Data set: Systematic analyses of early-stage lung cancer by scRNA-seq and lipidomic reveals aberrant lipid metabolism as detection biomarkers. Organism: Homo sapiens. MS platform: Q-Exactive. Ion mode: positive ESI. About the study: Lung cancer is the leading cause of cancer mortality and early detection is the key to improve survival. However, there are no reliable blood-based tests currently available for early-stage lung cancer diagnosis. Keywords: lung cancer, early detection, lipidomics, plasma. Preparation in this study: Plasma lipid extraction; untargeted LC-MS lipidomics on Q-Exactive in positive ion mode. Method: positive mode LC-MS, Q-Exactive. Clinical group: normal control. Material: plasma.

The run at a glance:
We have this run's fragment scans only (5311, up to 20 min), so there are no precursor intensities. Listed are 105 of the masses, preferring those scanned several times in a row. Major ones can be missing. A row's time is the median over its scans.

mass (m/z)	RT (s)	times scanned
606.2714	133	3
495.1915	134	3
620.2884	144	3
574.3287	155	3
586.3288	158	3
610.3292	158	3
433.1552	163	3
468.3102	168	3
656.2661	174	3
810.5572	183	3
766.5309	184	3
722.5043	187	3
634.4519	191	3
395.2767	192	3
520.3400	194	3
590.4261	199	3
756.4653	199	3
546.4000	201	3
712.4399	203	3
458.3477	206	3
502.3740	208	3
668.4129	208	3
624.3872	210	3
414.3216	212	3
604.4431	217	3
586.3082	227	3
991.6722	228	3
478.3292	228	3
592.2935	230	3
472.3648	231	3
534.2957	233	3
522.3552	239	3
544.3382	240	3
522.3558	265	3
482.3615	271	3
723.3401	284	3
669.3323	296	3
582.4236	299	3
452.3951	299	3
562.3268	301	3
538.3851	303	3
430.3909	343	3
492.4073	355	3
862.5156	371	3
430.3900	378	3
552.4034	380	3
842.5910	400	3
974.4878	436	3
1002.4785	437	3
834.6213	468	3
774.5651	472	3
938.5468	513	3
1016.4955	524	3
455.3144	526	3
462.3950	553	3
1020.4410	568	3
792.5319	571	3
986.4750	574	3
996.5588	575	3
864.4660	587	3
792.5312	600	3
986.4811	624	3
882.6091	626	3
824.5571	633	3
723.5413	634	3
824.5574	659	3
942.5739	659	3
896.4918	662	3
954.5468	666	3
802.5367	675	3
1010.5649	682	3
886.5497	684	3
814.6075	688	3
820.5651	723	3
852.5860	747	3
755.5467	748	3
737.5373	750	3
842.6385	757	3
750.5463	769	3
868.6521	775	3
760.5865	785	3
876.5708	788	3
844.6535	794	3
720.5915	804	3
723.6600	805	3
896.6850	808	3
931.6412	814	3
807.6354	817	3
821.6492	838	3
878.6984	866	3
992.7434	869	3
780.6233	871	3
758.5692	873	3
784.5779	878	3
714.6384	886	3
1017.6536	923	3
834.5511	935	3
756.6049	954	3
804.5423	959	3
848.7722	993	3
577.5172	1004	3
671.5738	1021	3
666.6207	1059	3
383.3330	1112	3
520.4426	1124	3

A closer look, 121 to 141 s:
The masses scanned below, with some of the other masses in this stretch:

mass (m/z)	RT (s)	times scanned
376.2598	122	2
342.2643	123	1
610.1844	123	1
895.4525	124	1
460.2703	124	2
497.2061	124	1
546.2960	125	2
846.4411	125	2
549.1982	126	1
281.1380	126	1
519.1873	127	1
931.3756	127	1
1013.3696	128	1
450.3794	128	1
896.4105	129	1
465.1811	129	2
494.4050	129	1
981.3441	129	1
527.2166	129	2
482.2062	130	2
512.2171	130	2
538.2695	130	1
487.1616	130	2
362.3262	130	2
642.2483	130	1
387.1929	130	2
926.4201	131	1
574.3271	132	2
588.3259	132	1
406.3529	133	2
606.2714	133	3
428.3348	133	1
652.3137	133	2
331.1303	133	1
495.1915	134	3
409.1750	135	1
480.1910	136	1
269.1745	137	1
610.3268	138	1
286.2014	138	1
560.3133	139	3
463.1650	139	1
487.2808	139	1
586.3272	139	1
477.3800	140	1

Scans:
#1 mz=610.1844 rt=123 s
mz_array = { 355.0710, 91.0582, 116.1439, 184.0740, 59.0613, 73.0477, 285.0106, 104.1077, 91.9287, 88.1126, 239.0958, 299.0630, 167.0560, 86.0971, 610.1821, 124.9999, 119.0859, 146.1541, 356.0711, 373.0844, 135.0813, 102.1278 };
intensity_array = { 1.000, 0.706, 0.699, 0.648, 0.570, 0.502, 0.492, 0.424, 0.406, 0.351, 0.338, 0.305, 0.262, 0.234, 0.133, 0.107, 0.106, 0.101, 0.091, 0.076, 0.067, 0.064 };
Reads as siloxane background ion. A better scan would help confirm this. Confidence 0.93.

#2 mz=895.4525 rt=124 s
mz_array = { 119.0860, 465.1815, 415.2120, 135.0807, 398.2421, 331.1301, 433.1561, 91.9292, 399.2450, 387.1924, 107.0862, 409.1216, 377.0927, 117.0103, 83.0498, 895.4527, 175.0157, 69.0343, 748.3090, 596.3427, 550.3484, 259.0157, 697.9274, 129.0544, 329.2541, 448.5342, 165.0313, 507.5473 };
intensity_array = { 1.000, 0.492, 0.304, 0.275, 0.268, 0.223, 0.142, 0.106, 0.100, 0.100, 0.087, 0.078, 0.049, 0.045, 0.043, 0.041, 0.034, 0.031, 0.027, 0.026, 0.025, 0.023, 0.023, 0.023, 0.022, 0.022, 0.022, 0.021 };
Small ions: 119.0860 C9H11+, 107.0862 C8H11+.

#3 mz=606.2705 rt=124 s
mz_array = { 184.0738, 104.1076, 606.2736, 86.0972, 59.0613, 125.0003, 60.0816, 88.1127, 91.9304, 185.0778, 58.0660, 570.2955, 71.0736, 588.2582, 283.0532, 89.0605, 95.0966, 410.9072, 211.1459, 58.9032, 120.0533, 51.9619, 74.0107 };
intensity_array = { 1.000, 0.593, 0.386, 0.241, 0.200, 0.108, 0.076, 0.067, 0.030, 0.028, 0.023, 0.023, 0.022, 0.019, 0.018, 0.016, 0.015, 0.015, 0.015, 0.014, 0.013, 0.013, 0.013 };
Small ions: 104.1076 C5H14NO+, 88.1127 C5H14N+, 86.0972 C5H12N+, 60.0816 C3H10N+, 59.0613 C2H7N2+.

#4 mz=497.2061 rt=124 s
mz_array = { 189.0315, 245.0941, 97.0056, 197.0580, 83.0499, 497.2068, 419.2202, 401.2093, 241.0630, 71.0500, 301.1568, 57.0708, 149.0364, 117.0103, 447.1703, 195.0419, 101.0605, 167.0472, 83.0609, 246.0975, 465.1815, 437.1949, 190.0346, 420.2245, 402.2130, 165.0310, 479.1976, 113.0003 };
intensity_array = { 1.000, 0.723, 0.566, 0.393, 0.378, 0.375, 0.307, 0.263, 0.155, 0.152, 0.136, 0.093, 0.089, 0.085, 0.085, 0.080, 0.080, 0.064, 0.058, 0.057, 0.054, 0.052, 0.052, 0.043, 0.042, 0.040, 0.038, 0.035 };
Likely calcium adduct ion: CaC18H39N3O8S+. Confidence 0.51.

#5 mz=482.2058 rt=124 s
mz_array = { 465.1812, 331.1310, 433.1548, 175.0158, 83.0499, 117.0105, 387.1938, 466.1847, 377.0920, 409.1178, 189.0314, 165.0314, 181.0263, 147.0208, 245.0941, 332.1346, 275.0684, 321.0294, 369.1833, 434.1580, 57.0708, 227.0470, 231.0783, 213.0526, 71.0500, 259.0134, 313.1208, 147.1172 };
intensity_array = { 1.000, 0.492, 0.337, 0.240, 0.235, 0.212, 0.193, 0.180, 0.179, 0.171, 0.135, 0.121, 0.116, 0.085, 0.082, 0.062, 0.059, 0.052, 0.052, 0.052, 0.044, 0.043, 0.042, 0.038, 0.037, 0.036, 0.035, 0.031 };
Ion formula probably C20H38NO8P2+. Confidence 0.72.
Fragment ions: 57.0708: C4H9+; 83.0499: C5H7O+; 147.0208: C5H8O3P+; 165.0314: C5H10O4P+; 175.0158: C6H8O4P+; 181.0263: C5H10O5P+; 189.0314: C7H10O4P+; 227.0470: C10H12O4P+; 231.0783: C10H16O4P+; 245.0941: C11H18O4P+; 369.1833: C19H30O5P+; 409.1178: C16H27O8P2+ loss of C4H11N; 433.1548: C19H31O7P2+; 465.1812: C20H35O8P2+ loss of NH3

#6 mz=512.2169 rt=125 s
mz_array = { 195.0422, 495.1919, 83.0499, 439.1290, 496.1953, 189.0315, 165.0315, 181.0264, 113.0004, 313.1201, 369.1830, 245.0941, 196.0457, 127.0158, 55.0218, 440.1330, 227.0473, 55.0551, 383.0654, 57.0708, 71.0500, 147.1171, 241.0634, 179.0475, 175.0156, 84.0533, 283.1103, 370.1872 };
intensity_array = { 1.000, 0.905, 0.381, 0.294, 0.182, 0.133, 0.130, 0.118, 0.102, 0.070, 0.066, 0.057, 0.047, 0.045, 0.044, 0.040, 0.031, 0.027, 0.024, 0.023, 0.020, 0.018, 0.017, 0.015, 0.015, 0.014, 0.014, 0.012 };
Losses from the precursor: NH3 to 495.1919.

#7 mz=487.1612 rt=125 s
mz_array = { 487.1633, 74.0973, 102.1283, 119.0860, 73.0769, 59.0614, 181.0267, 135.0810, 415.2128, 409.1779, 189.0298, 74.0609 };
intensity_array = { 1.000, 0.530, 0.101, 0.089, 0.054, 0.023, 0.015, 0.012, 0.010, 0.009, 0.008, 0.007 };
Ion formula probably C20H34NaO8P2+. Another ion of the same compound would help confirm this.

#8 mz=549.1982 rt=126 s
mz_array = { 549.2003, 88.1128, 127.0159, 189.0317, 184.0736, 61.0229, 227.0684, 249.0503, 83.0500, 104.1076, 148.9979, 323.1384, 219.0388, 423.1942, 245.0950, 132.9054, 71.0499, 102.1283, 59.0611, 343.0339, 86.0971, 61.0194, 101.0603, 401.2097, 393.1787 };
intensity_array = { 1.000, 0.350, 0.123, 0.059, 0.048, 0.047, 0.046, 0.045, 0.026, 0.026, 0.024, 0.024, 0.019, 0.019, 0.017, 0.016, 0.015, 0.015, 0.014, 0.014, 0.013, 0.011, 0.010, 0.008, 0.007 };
Ion formula probably C22H40NaO10P2+. Another ion of the same compound would help confirm this.

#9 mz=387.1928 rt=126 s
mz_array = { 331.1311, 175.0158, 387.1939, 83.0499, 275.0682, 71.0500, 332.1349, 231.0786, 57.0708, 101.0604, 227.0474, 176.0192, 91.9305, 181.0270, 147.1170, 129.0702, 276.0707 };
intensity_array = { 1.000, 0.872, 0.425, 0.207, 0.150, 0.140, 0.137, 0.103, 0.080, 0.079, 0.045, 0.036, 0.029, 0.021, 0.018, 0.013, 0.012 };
Ion formula probably C21H27N2O5+. Confidence 0.75.
Fragment ions: 57.0708: C4H9+; 71.0500: C4H7O+; 83.0499: C5H7O+; 101.0604: C5H9O2+; 227.0474: C12H7N2O3+; 231.0786: C12H11N2O3+; 275.0682: C13H11N2O5+; 331.1311: C17H19N2O5+ loss of C4H8; 387.1939: C21H27N2O5+ precursor

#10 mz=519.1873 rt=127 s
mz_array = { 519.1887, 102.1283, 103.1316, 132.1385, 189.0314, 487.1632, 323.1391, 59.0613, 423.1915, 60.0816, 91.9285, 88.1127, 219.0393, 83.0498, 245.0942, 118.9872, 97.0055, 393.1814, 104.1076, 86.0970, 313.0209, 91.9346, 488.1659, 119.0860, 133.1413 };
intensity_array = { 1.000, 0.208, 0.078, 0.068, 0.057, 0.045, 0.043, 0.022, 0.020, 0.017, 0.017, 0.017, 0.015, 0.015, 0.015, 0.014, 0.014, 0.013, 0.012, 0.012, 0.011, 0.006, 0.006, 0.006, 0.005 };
Losses from the precursor: CH4O to 487.1632. Small ions: 132.1385 C7H18NO+, 104.1076 C5H14NO+, 102.1283 C6H16N+, 88.1127 C5H14N+, 86.0970 C5H12N+, 60.0816 C3H10N+, 59.0613 C2H7N2+.

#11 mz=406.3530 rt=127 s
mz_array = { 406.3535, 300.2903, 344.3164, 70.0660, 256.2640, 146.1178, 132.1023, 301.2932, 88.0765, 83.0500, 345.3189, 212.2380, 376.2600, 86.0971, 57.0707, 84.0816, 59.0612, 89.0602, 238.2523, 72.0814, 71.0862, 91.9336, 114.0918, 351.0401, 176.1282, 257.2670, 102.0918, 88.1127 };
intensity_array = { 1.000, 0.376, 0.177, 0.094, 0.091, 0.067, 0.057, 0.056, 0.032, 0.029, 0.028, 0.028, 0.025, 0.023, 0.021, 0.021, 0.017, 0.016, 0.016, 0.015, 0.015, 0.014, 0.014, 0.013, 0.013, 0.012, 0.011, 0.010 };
Tentatively CCCCCCCCCCCCN(CCOCCO)CCOCCOCCO or a related isomer (C22H47NO5, [M+H]+). Confidence 0.69. Class: Organonitrogen compounds.
Fragment ions: 57.0707: C4H9+; 70.0660: C4H8N+; 83.0500: C5H7O+; 84.0816: C5H10N+; 86.0971: C5H12N+; 88.0765: C4H10NO+; 132.1023: C6H14NO2+; 146.1178: C7H16NO2+; 212.2380: C14H30N+; 256.2640: C16H34NO+; 300.2903: C18H38NO2+; 344.3164: C20H42NO3+ loss of C2H6O2; 406.3535: C22H48NO5+ precursor

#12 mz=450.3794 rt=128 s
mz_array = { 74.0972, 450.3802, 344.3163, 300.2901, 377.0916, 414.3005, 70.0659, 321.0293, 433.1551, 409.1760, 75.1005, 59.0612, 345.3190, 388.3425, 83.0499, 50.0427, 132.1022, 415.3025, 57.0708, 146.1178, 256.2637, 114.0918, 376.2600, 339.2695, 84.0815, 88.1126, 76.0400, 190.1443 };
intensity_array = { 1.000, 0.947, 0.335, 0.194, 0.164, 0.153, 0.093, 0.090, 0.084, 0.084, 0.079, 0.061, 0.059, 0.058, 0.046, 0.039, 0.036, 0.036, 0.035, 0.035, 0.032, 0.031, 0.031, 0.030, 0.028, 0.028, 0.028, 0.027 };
Likely formula C24H51NO6 ([M+H]+, ion C24H52NO6+). Confidence 0.75.
Fragment ions: 70.0659: C4H8N+; 74.0972: C4H12N+; 83.0499: C5H7O+; 300.2901: C18H38NO2+; 344.3163: C20H42NO3+; 388.3425: C22H46NO4+ loss of C2H6O2; 450.3802: C24H52NO6+ precursor
Possible structures for C24H51NO6 [M+H]+ (probability): CCCCCCCCCCCCN(CCOCCOCCO)CCOCCOCCO 0.28; CCCCCCCCCCCCN(CCOCCO)CCOCCOCCOCCO (in silico) 0.06; other 0.66

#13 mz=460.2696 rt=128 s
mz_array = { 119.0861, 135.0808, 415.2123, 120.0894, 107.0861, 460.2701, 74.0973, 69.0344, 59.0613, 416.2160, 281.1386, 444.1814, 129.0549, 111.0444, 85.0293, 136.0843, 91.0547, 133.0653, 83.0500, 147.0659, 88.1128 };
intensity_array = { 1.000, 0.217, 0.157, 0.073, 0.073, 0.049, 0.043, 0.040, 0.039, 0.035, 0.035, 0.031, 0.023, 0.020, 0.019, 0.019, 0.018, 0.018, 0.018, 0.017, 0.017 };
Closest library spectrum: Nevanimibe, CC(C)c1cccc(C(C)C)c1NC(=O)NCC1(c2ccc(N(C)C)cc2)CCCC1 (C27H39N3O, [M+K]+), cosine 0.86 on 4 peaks; too weak to name it. Losses from the precursor: C2H7N to 415.2123. Small ions: 119.0861 C9H11+, 107.0861 C8H11+.

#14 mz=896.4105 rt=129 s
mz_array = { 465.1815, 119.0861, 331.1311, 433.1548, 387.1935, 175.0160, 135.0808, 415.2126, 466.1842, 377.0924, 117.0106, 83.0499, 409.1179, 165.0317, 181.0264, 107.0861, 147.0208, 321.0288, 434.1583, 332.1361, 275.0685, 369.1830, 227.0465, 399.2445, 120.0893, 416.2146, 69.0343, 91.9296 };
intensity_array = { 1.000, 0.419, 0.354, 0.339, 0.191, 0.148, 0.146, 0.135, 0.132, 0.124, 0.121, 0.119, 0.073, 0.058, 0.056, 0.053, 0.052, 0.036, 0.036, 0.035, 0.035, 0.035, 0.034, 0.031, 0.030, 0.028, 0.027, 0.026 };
Small ions: 119.0861 C9H11+, 107.0861 C8H11+.

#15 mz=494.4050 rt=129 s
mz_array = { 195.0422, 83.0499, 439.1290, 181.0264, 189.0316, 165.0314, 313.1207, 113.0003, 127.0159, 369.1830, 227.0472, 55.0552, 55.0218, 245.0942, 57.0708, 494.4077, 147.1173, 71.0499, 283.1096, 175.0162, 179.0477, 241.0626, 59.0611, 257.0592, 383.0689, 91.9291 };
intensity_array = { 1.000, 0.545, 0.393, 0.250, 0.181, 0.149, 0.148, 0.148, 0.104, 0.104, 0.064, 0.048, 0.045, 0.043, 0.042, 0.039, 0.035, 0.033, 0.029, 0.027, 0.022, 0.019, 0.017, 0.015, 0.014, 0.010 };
Ion formula probably C26H56NO7+. A better scan would help confirm this.

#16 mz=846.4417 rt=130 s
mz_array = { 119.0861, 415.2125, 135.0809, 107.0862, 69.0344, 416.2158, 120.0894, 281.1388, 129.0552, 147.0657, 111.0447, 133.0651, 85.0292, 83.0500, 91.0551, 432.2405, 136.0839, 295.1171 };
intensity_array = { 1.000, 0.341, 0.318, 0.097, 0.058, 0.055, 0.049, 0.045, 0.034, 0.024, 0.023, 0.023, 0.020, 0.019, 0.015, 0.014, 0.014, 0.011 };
Small ions: 119.0861 C9H11+, 107.0862 C8H11+.

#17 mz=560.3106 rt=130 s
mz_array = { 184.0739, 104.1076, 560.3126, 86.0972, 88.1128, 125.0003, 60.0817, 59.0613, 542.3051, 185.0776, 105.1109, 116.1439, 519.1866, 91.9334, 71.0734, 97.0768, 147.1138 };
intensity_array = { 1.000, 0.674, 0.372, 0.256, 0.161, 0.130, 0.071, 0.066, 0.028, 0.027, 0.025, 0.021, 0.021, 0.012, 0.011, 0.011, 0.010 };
Small ions: 104.1076 C5H14NO+, 88.1128 C5H14N+, 86.0972 C5H12N+, 60.0817 C3H10N+, 59.0613 C2H7N2+.

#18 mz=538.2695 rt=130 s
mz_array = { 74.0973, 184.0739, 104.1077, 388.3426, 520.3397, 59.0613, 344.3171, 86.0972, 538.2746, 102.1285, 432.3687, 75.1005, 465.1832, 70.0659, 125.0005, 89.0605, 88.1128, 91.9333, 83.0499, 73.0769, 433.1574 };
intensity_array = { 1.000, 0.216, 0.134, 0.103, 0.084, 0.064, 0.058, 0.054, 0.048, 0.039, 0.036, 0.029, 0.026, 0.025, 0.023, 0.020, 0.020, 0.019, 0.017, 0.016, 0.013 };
Small ions: 104.1077 C5H14NO+, 86.0972 C5H12N+, 74.0973 C4H12N+, 59.0613 C2H7N2+.

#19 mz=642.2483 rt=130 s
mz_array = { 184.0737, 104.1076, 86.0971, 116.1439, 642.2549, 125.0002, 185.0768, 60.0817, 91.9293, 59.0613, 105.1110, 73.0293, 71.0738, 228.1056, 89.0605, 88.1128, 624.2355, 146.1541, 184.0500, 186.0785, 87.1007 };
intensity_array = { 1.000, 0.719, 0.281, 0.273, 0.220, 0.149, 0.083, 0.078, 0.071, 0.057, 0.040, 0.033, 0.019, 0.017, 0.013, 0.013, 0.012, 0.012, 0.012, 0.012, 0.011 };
Small ions: 116.1439 C7H18N+, 104.1076 C5H14NO+, 86.0971 C5H12N+, 60.0817 C3H10N+, 59.0613 C2H7N2+.

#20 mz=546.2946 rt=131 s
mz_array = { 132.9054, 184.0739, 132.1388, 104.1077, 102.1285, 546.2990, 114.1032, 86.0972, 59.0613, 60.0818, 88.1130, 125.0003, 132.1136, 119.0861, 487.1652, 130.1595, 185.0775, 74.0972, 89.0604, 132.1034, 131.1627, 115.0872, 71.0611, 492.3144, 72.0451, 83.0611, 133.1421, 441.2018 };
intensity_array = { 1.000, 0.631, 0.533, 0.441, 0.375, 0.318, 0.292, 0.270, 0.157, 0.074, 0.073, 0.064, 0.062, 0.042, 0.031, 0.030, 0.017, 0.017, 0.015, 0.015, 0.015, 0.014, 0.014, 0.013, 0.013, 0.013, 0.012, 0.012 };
Small ions: 132.1388 C7H18NO+, 132.1136 C5H14N3O+, 104.1077 C5H14NO+, 102.1285 C6H16N+, 88.1130 C5H14N+, 86.0972 C5H12N+, 60.0818 C3H10N+, 59.0613 C2H7N2+.

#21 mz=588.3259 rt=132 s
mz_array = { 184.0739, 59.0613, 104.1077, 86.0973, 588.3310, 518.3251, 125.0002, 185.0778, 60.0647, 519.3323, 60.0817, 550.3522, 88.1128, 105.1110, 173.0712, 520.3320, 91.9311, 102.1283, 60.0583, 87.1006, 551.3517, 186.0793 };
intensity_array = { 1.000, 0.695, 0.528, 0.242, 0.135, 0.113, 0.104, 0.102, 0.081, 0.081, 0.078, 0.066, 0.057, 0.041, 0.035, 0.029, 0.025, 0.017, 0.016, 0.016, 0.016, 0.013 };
Small ions: 104.1077 C5H14NO+, 88.1128 C5H14N+, 86.0973 C5H12N+, 60.0817 C3H10N+, 59.0613 C2H7N2+.

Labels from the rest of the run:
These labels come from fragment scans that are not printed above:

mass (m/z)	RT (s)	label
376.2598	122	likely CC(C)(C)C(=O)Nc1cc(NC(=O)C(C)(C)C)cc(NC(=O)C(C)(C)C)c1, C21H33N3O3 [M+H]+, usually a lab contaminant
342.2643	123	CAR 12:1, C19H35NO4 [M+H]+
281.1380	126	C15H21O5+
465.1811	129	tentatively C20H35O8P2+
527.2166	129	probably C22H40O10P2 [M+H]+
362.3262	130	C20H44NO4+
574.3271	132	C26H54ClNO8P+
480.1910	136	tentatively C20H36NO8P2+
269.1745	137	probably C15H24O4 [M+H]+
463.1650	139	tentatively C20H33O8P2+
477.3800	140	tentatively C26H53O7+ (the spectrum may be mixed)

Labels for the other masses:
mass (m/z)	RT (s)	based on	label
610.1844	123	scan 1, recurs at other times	probably a siloxane background ion (perhaps background, or a peak's tail)
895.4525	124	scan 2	unlabelled
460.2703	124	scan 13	unlabelled
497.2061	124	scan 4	probably a calcium adduct ion
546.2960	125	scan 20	unlabelled
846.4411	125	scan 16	unlabelled
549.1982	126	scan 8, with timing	probably [M+Na]+ of the molecule that gives 527.2166 (C22H40O10P2)
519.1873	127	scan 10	unlabelled
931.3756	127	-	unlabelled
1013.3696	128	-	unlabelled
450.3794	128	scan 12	probably C24H51NO6 [M+H]+
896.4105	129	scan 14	unlabelled
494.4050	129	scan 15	tentatively C26H56NO7+
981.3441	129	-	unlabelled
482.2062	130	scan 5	tentatively C20H38NO8P2+
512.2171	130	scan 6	unlabelled
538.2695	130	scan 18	unlabelled
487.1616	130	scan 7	tentatively C20H34NaO8P2+
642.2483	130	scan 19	unlabelled
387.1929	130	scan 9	tentatively C21H27N2O5+
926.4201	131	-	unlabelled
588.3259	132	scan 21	unlabelled
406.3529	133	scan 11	tentatively CCCCCCCCCCCCN(CCOCCO)CCOCCOCCO or an isomer, C22H47NO5 [M+H]+, usually a lab contaminant
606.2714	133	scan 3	unlabelled
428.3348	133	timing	probably [M+Na]+ of the molecule that gives 406.3529 (tentatively CCCCCCCCCCCCN(CCOCCO)CCOCCOCCO or an isomer), usually a lab contaminant
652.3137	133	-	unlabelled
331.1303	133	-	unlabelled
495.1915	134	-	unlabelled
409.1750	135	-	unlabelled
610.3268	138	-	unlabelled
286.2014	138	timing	probably [M+NH4]+ of the molecule that gives 269.1745 (C15H24O4)
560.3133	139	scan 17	unlabelled
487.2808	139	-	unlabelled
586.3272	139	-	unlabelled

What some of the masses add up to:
- At 129 s, 2 masses probably come from one molecule, C22H40O10P2: 527.2166 [M+H]+ and 549.1982 [M+Na]+.
- At 133 s, 2 masses probably come from one molecule, tentatively CCCCCCCCCCCCN(CCOCCO)CCOCCOCCO or an isomer (C22H47NO5), usually a lab contaminant: 406.3529 [M+H]+ and 428.3348 [M+Na]+.
- At 137 s, 2 masses probably come from one molecule, C15H24O4: 269.1745 [M+H]+ and 286.2014 [M+NH4]+.